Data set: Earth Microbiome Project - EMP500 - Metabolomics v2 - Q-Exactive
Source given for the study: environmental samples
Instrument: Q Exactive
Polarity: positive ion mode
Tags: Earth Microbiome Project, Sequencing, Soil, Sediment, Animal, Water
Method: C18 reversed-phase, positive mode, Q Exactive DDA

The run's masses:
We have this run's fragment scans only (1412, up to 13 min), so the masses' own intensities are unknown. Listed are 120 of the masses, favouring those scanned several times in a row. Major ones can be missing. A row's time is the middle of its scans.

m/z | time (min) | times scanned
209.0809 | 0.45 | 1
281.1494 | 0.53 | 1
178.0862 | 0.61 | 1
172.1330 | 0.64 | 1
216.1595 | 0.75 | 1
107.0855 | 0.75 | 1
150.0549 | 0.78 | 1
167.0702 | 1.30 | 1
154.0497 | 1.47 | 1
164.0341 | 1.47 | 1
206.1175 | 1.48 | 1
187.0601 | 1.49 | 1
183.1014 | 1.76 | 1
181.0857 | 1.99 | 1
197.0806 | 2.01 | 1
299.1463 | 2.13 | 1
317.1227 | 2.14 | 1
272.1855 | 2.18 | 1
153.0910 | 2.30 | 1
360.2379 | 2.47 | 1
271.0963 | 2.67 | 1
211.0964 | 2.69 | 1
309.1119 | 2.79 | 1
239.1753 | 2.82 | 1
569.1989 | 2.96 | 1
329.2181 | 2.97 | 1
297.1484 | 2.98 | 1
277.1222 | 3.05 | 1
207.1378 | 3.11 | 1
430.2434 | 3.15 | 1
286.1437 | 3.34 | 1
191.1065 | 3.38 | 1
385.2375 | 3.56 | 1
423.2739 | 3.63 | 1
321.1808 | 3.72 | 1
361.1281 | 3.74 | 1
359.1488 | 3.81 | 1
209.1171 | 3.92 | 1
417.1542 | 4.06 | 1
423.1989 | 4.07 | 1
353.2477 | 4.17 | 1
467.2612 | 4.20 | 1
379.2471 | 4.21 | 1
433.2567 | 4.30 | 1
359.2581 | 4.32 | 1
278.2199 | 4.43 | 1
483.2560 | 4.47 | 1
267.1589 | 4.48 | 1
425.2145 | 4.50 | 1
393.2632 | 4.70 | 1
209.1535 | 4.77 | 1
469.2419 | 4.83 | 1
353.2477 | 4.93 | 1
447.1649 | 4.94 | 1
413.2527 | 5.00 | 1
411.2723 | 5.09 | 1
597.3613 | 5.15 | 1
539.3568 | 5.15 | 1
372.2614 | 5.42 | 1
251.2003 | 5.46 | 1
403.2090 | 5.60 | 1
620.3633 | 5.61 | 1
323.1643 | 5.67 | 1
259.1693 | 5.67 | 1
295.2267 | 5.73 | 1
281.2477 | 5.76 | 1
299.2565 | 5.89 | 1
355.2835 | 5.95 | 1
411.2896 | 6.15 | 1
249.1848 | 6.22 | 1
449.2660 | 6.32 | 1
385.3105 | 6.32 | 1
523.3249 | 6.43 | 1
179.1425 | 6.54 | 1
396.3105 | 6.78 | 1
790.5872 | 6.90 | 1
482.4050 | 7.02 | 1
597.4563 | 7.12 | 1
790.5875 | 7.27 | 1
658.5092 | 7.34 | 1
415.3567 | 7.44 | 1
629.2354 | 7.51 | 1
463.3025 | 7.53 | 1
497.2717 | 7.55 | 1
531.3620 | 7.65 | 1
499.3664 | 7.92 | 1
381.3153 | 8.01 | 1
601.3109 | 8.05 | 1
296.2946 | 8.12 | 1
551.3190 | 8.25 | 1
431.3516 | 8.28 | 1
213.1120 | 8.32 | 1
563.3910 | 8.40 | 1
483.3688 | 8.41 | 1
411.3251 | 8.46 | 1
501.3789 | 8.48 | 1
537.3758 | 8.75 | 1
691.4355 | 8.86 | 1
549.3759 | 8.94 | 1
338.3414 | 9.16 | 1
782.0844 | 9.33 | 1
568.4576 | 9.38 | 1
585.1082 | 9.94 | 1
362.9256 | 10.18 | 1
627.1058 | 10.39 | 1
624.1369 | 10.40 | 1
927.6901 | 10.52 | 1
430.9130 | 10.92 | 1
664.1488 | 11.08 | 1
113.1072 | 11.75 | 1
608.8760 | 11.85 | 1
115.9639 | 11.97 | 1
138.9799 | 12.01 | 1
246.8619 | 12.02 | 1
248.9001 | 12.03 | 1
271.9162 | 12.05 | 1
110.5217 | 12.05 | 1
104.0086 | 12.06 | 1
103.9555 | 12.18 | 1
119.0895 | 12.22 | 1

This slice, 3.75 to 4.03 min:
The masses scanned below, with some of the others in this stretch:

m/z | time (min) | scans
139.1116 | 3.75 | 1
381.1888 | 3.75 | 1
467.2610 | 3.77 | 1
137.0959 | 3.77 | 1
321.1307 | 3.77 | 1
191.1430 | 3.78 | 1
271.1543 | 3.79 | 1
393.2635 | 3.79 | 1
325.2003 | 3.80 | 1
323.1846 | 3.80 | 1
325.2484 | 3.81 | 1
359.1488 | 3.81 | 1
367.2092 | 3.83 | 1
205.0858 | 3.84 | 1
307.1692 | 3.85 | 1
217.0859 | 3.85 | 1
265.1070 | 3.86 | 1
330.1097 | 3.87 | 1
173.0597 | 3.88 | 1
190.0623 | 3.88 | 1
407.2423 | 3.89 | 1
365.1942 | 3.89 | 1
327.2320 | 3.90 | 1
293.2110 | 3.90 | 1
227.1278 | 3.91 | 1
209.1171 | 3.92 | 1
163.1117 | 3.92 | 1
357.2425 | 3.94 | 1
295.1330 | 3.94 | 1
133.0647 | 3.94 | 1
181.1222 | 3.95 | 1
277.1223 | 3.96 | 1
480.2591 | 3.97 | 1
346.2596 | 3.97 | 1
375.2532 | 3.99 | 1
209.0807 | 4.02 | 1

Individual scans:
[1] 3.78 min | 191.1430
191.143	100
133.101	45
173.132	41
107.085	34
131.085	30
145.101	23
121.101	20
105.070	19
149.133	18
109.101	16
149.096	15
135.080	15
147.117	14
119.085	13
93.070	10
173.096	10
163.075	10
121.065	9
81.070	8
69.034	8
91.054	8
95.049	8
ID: Composition C13H19O+; not identified further. Confidence 1.00.
Annotated peaks:
191.143 C13H19O+ precursor
173.132 C13H17+ (loss of H2O)
149.133 C11H17+ (loss of C2H2O)
149.096 C10H13O+ (loss of C3H6)
147.117 C11H15+ (loss of C2H4O)
145.101 C11H13+ (loss of C2H6O)
135.080 C9H11O+ (loss of C4H8)
131.085 C10H11+ (loss of C3H8O)
121.065 C8H9O+ (loss of C5H10)
119.085 C9H11+ (loss of C4H8O)
109.101 C8H13+ (loss of C5H6O)
107.085 C8H11+ (loss of C5H8O)
105.070 C8H9+ (loss of C5H10O)
95.049 C6H7O+ (loss of C7H12)
93.070 C7H9+ (loss of C6H10O)
91.054 C7H7+
81.070 C6H9+
69.034 C4H5O+

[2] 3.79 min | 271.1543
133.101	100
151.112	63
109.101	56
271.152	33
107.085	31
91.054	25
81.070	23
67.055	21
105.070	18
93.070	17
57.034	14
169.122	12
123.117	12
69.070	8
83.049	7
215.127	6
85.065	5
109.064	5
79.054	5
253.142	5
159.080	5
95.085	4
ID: Composition C14H23O5+; not identified further. Confidence 0.99.
Annotated peaks:
271.152 C14H23O5+ precursor
215.127 C11H19O4+ (loss of C3H4O)
169.122 C10H17O2+
159.080 C11H11O+
151.112 C10H15O+
123.117 C9H15+
109.101 C8H13+
109.064 C7H9O+
107.085 C8H11+
105.070 C8H9+
95.085 C7H11+
93.070 C7H9+
91.054 C7H7+
85.065 C5H9O+
83.049 C5H7O+
81.070 C6H9+
79.054 C6H7+
69.070 C5H9+
67.055 C5H7+
57.034 C3H5O+

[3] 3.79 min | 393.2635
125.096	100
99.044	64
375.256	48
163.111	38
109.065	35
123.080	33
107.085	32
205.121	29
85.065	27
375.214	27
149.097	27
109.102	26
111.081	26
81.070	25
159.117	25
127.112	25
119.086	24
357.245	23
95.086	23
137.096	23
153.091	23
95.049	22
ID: Composition C23H37O5+; not identified further. This ion alone may not settle the call. Confidence 0.92.
Annotated peaks:
205.121 C13H17O2+
163.111 C11H15O+
159.117 C12H15+
153.091 C9H13O2+
149.097 C10H13O+
137.096 C9H13O+
127.112 C8H15O+
125.096 C8H13O+
123.080 C8H11O+
119.086 C9H11+
111.081 C7H11O+
109.102 C8H13+
109.065 C7H9O+
107.085 C8H11+
99.044 C5H7O2+
95.086 C7H11+
95.049 C6H7O+
85.065 C5H9O+
81.070 C6H9+

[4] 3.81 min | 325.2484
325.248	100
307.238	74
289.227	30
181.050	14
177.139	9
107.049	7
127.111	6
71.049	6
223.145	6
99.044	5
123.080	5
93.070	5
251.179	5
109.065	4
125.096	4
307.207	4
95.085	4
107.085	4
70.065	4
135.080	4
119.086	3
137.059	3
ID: Ion C18H33N2O3+, likely [M+H]+ of C18H32N2O3; structure open. Confidence 0.74.
Annotated peaks:
325.248 C18H33N2O3+ precursor
307.238 C18H31N2O2+ (loss of H2O)
289.227 C18H29N2O+ (loss of 2 H2O)
177.139 C11H17N2+
137.059 C8H9O2+
135.080 C9H11O+
127.111 C8H15O+
125.096 C8H13O+
123.080 C8H11O+
119.086 C9H11+
109.065 C7H9O+
107.085 C8H11+
107.049 C7H7O+
99.044 C5H7O2+
95.085 C7H11+
93.070 C7H9+
71.049 C4H7O+
70.065 C4H8N+

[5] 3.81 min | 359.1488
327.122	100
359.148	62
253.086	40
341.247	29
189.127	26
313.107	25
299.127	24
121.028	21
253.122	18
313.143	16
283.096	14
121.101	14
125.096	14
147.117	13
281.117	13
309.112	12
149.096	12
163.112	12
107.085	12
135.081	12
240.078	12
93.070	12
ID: Composition C20H23O6+; not identified further. Confidence 1.00.
Annotated peaks:
359.148 C20H23O6+ precursor
327.122 C19H19O5+ (loss of CH4O)
313.143 C19H21O4+ (loss of CH2O2)
313.107 C18H17O5+ (loss of C2H6O)
309.112 C19H17O4+
299.127 C18H19O4+ (loss of C2H4O2)
283.096 C17H15O4+ (loss of C3H8O2)
281.117 C18H17O3+ (loss of C2H6O3)
253.122 C17H17O2+
253.086 C16H13O3+
240.078 C15H12O3+•
189.127 C13H17O+
163.112 C11H15O+
149.096 C10H13O+
147.117 C11H15+
135.081 C9H11O+
125.096 C8H13O+
121.028 C7H5O2+
107.085 C8H11+
93.070 C7H9+

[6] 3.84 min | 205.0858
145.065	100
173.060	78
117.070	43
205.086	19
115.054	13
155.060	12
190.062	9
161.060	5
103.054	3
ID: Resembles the [M+H-H2O]+ spectrum of Sinapyl alcohol (COc1cc(C=CCO)cc(OC)c1O, m/z 193.0859); the precursor differs by +C. That gives C12H13O3+. The link is tentative.
Annotated peaks:
205.086 C12H13O3+ precursor
173.060 C11H9O2+ (loss of CH4O)
161.060 C10H9O2+ (loss of C2H4O)
145.065 C10H9O+ (loss of C2H4O2)
117.070 C9H9+ (loss of C3H4O3)
115.054 C9H7+ (loss of C3H6O3)
103.054 C8H7+

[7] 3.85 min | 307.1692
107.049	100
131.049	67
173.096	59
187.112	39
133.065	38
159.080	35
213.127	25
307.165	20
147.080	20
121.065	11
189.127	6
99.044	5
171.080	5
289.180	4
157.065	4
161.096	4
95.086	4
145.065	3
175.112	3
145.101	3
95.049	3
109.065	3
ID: Composition C21H23O2+; not identified further. Confidence 0.98.
Annotated peaks:
213.127 C15H17O+ (loss of C6H6O)
189.127 C13H17O+
187.112 C13H15O+
173.096 C12H13O+
171.080 C12H11O+
161.096 C11H13O+
159.080 C11H11O+
157.065 C11H9O+
147.080 C10H11O+
133.065 C9H9O+
131.049 C9H7O+
121.065 C8H9O+
107.049 C7H7O+
99.044 C5H7O2+

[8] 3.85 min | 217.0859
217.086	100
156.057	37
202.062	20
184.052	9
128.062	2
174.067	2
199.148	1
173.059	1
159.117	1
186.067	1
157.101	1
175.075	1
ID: Composition C13H13O3+; not identified further. Confidence 1.00.
Annotated peaks:
217.086 C13H13O3+ precursor
202.062 C12H10O3+•
184.052 C12H8O2+•
156.057 C11H8O+•

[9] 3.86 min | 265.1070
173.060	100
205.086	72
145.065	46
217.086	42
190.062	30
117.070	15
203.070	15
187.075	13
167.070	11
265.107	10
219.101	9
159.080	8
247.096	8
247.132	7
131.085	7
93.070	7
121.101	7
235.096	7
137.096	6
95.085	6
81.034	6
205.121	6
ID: Composition C14H17O5+; not identified further. Confidence 1.00.
Annotated peaks:
265.107 C14H17O5+ precursor
247.096 C14H15O4+ (loss of H2O)
235.096 C13H15O4+ (loss of CH2O)
219.101 C13H15O3+ (loss of CH2O2)
217.086 C13H13O3+ (loss of CH4O2)
205.086 C12H13O3+ (loss of C2H4O2)
203.070 C12H11O3+ (loss of C2H6O2)
190.062 C11H10O3+•
187.075 C12H11O2+ (loss of C2H6O3)
173.060 C11H9O2+ (loss of C3H8O3)
167.070 C9H11O3+ (loss of C5H6O2)
159.080 C11H11O+
145.065 C10H9O+
137.096 C9H13O+
131.085 C10H11+
117.070 C9H9+
95.085 C7H11+
93.070 C7H9+
81.034 C5H5O+

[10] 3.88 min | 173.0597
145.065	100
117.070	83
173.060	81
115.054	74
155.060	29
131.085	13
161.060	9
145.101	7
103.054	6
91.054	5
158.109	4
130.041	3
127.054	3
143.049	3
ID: Composition C11H9O2+; not identified further. Confidence 1.00.
Annotated peaks:
173.060 C11H9O2+ precursor
145.065 C10H9O+ (loss of CO)
117.070 C9H9+ (loss of C2O2)
115.054 C9H7+ (loss of C2H2O2)
103.054 C8H7+ (loss of C3H2O2)
91.054 C7H7+ (loss of C4H2O2)

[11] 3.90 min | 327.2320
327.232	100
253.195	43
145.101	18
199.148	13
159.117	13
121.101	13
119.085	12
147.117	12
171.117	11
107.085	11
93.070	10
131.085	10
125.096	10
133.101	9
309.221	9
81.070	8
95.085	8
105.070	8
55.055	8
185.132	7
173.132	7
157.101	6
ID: Composition C22H31O2+; not identified further. Confidence 0.99.
Annotated peaks:
327.232 C22H31O2+ precursor
309.221 C22H29O+ (loss of H2O)
253.195 C19H25+ (loss of C3H6O2)
199.148 C15H19+
185.132 C14H17+
173.132 C13H17+
171.117 C13H15+
159.117 C12H15+
157.101 C12H13+
147.117 C11H15+
145.101 C11H13+
131.085 C10H11+
125.096 C8H13O+
119.085 C9H11+
107.085 C8H11+
105.070 C8H9+
95.085 C7H11+
93.070 C7H9+
81.070 C6H9+
55.055 C4H7+

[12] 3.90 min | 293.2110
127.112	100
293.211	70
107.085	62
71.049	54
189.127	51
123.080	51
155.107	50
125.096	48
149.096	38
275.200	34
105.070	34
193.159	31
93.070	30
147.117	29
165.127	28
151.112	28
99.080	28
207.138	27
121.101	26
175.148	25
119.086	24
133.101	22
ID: Composition C18H29O3+; not identified further. Confidence 1.00.
Annotated peaks:
293.211 C18H29O3+ precursor
275.200 C18H27O2+ (loss of H2O)
207.138 C13H19O2+ (loss of C5H10O)
193.159 C13H21O+
189.127 C13H17O+
175.148 C13H19+
165.127 C11H17O+
155.107 C9H15O2+
151.112 C10H15O+
149.096 C10H13O+
147.117 C11H15+
127.112 C8H15O+
125.096 C8H13O+
123.080 C8H11O+
119.086 C9H11+
107.085 C8H11+
105.070 C8H9+
99.080 C6H11O+
93.070 C7H9+
71.049 C4H7O+

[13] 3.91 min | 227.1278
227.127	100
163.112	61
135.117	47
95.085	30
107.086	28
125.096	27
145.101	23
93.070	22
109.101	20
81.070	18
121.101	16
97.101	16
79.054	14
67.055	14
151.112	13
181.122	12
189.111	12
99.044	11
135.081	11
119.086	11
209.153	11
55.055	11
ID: Composition C12H19O4+; not identified further. Confidence 1.00.
Annotated peaks:
227.127 C12H19O4+ precursor
189.111 C9H17O4+ (loss of C3H2)
181.122 C11H17O2+ (loss of CH2O2)
163.112 C11H15O+ (loss of CH2O2 + H2O)
151.112 C10H15O+ (loss of C2H4O3)
145.101 C11H13+
135.117 C10H15+ (loss of C2H4O4)
135.081 C9H11O+ (loss of C3H8O3)
125.096 C8H13O+
119.086 C9H11+
109.101 C8H13+
107.086 C8H11+
99.044 C5H7O2+
97.101 C7H13+
95.085 C7H11+
93.070 C7H9+
81.070 C6H9+
79.054 C6H7+
67.055 C5H7+
55.055 C4H7+

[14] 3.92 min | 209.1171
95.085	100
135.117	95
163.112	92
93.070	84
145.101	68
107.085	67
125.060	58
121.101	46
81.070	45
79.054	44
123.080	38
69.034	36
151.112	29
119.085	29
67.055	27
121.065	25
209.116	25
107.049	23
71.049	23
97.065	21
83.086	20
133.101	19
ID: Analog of Dihydroactinidiolide (CC1(C)CCCC2(C)OC(=O)C=C12); mass difference +27.9949, +CO. So [M+H]+ of C12H16O3. The formula is firmer than the structure.
Annotated peaks:
209.116 C12H17O3+ precursor
163.112 C11H15O+ (loss of CH2O2)
145.101 C11H13+ (loss of CH2O2 + H2O)
135.117 C10H15+ (loss of C2H2O3)
125.060 C7H9O2+ (loss of C5H8O)
123.080 C8H11O+ (loss of C4H6O2)
121.065 C8H9O+ (loss of C4H8O2)
119.085 C9H11+ (loss of C3H6O3)
107.085 C8H11+
107.049 C7H7O+
97.065 C6H9O+
95.085 C7H11+
93.070 C7H9+
81.070 C6H9+
79.054 C6H7+
71.049 C4H7O+
69.034 C4H5O+
67.055 C5H7+

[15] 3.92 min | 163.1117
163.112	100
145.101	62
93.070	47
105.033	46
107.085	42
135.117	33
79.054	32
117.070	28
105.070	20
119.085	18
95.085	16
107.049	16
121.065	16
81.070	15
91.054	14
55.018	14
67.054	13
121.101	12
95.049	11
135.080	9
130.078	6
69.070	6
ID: Composition C11H15O+; not identified further. Confidence 1.00.
Annotated peaks:
163.112 C11H15O+ precursor
145.101 C11H13+ (loss of H2O)
135.117 C10H15+ (loss of CO)
135.080 C9H11O+ (loss of C2H4)
130.078 C10H10+•
121.065 C8H9O+ (loss of C3H6)
119.085 C9H11+ (loss of C2H4O)
117.070 C9H9+ (loss of C2H6O)
107.085 C8H11+ (loss of C3H4O)
107.049 C7H7O+ (loss of C4H8)
105.070 C8H9+ (loss of C3H6O)
105.033 C7H5O+ (loss of C4H10)
95.085 C7H11+ (loss of C4H4O)
95.049 C6H7O+ (loss of C5H8)
93.070 C7H9+ (loss of C4H6O)
91.054 C7H7+ (loss of C4H8O)
81.070 C6H9+ (loss of C5H6O)
79.054 C6H7+ (loss of C5H8O)
69.070 C5H9+ (loss of C6H6O)
67.054 C5H7+ (loss of C6H8O)
55.018 C3H3O+

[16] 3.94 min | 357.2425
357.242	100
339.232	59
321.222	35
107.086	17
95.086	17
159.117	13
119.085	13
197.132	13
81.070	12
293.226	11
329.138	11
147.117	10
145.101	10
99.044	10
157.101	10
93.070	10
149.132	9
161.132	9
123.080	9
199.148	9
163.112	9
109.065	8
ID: Composition C23H33O3+; not identified further. Confidence 1.00.
Annotated peaks:
357.242 C23H33O3+ precursor
339.232 C23H31O2+ (loss of H2O)
321.222 C23H29O+ (loss of 2 H2O)
293.226 C22H29+ (loss of CH2O2 + H2O)
199.148 C15H19+
197.132 C15H17+
163.112 C11H15O+
161.132 C12H17+
159.117 C12H15+
157.101 C12H13+
149.132 C11H17+
147.117 C11H15+
145.101 C11H13+
123.080 C8H11O+
119.085 C9H11+
109.065 C7H9O+
107.086 C8H11+
99.044 C5H7O2+
95.086 C7H11+
93.070 C7H9+
81.070 C6H9+

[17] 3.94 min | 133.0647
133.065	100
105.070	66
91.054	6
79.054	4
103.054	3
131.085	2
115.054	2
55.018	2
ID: Composition C9H9O+; not identified further. Confidence 1.00.
Annotated peaks:
133.065 C9H9O+ precursor
105.070 C8H9+ (loss of CO)
103.054 C8H7+ (loss of CH2O)
91.054 C7H7+ (loss of C2H2O)
79.054 C6H7+ (loss of C3H2O)

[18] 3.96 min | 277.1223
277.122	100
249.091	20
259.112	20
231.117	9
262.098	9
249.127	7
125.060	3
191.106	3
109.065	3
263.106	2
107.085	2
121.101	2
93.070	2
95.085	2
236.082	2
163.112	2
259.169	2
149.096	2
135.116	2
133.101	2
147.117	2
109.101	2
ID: Composition C19H17O2+; not identified further. Confidence 1.00.
Annotated peaks:
277.122 C19H17O2+ precursor
263.106 C18H15O2+ (loss of CH2)
262.098 C18H14O2+•
259.112 C19H15O+ (loss of H2O)
249.127 C18H17O+ (loss of CO)
249.091 C17H13O2+ (loss of C2H4)
236.082 C16H12O2+•
231.117 C18H15+ (loss of CH2O2)
125.060 C7H9O2+
109.065 C7H9O+
107.085 C8H11+
95.085 C7H11+
93.070 C7H9+

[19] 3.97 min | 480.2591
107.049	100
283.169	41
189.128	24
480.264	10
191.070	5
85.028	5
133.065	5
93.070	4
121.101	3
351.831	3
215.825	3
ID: Putatively 2-[1,7-bis(4-hydroxyphenyl)heptan-3-yloxy]-6-(hydroxymethyl)oxane-3,4,5-triol (C25H34O8, [M+NH4]+): OCC1OC(OC(CCCCc2ccc(O)cc2)CCc2ccc(O)cc2)C(O)C(O)C1O No standard was run, so an isomer is possible.
Annotated peaks:
480.264 C25H38NO8+ precursor
283.169 C19H23O2+
189.128 C13H17O+
133.065 C9H9O+
107.049 C7H7O+
85.028 C4H5O2+

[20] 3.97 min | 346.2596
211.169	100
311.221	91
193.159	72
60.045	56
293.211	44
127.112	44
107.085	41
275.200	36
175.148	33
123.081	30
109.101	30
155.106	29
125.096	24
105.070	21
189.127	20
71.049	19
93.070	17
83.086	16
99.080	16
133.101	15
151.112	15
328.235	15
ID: Composition C18H36NO5+; not identified further. Confidence 0.96.
Annotated peaks:
311.221 C18H31O4+ (loss of H2O + NH3)
293.211 C18H29O3+ (loss of 2 H2O + NH3)
275.200 C18H27O2+
211.169 C13H23O2+
189.127 C13H17O+
175.148 C13H19+
155.106 C9H15O2+
151.112 C10H15O+
127.112 C8H15O+
125.096 C8H13O+
123.081 C8H11O+
109.101 C8H13+
107.085 C8H11+
105.070 C8H9+
99.080 C6H11O+
93.070 C7H9+
83.086 C6H11+
71.049 C4H7O+

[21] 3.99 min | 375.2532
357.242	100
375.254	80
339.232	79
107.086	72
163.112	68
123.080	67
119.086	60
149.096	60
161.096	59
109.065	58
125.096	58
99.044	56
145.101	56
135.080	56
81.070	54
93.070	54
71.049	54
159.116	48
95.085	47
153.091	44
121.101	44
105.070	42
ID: Ion C23H35O4+, likely [M+H]+ of C23H34O4; structure open. Confidence 0.82.
Annotated peaks:
375.254 C23H35O4+ precursor
357.242 C23H33O3+ (loss of H2O)
339.232 C23H31O2+ (loss of 2 H2O)
163.112 C11H15O+
161.096 C11H13O+
159.116 C12H15+
153.091 C9H13O2+
149.096 C10H13O+
145.101 C11H13+
135.080 C9H11O+
125.096 C8H13O+
123.080 C8H11O+
119.086 C9H11+
109.065 C7H9O+
107.086 C8H11+
105.070 C8H9+
99.044 C5H7O2+
95.085 C7H11+
93.070 C7H9+
81.070 C6H9+
71.049 C4H7O+
Candidates for C23H34O4 [M+H]+, with the chance of each:
CC=C(C)C1C(C=CC=C(C)C(C)=O)C2CC(O)C(C)(O)CC2C2OC21C: 9%
Calcitroate, C=C1C(=CC=C2CCCC3(C)C2CCC3C(C)CC(=O)O)CC(O)CC1O: 4%
CC(=CC=CC=CC(C)CC(C)C(=O)CO)CCC1CCC(C)=C(C=O)O1: 4%
something else: 83%

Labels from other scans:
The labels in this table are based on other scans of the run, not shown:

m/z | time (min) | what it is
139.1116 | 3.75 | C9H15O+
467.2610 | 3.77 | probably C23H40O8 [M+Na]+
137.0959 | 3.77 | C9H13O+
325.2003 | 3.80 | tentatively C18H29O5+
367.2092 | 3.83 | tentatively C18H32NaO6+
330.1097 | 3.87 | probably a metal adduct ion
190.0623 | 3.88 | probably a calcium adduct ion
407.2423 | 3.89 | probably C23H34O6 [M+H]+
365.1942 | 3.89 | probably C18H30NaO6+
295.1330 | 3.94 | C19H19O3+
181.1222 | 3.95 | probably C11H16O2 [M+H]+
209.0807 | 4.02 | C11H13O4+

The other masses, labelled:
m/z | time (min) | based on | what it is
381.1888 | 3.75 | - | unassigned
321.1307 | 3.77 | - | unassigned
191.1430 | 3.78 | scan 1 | C13H19O+
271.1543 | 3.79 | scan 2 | C14H23O5+
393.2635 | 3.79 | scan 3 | probably C23H37O5+
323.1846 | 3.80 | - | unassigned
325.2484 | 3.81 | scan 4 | probably C18H32N2O3 [M+H]+
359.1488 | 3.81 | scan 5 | C20H23O6+
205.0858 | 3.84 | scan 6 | C12H13O3+
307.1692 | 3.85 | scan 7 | C21H23O2+
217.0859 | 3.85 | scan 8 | C13H13O3+
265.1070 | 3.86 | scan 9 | C14H17O5+
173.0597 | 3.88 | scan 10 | C11H9O2+
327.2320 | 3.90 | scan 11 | C22H31O2+
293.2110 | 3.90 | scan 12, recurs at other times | C18H29O3+ (perhaps background, or a peak's tail)
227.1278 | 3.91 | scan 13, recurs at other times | C12H19O4+ (perhaps background, or a peak's tail)
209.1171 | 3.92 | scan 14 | probably C12H16O3 [M+H]+
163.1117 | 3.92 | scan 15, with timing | probably [M+H-H2O]+ of the molecule that gives 181.1222 (C11H16O2)
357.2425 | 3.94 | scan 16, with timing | probably [M+H-H2O]+ of the molecule that gives 375.2532 (C23H34O4)
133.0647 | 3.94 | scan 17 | C9H9O+
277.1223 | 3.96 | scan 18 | C19H17O2+
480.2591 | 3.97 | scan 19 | putatively 2-[1,7-bis(4-hydroxyphenyl)heptan-3-yloxy]-6-(hydroxymethyl)oxane-3,4,5-triol or an isomer, C25H34O8 [M+NH4]+
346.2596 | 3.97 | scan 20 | C18H36NO5+
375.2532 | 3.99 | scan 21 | probably C23H34O4 [M+H]+

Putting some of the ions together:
- At 3.95 min, 2 masses probably come from one molecule, C11H16O2: 181.1222 [M+H]+ and 163.1117 [M+H-H2O]+.
- At 3.99 min, 2 masses probably come from one molecule, C23H34O4: 375.2532 [M+H]+ and 357.2425 [M+H-H2O]+.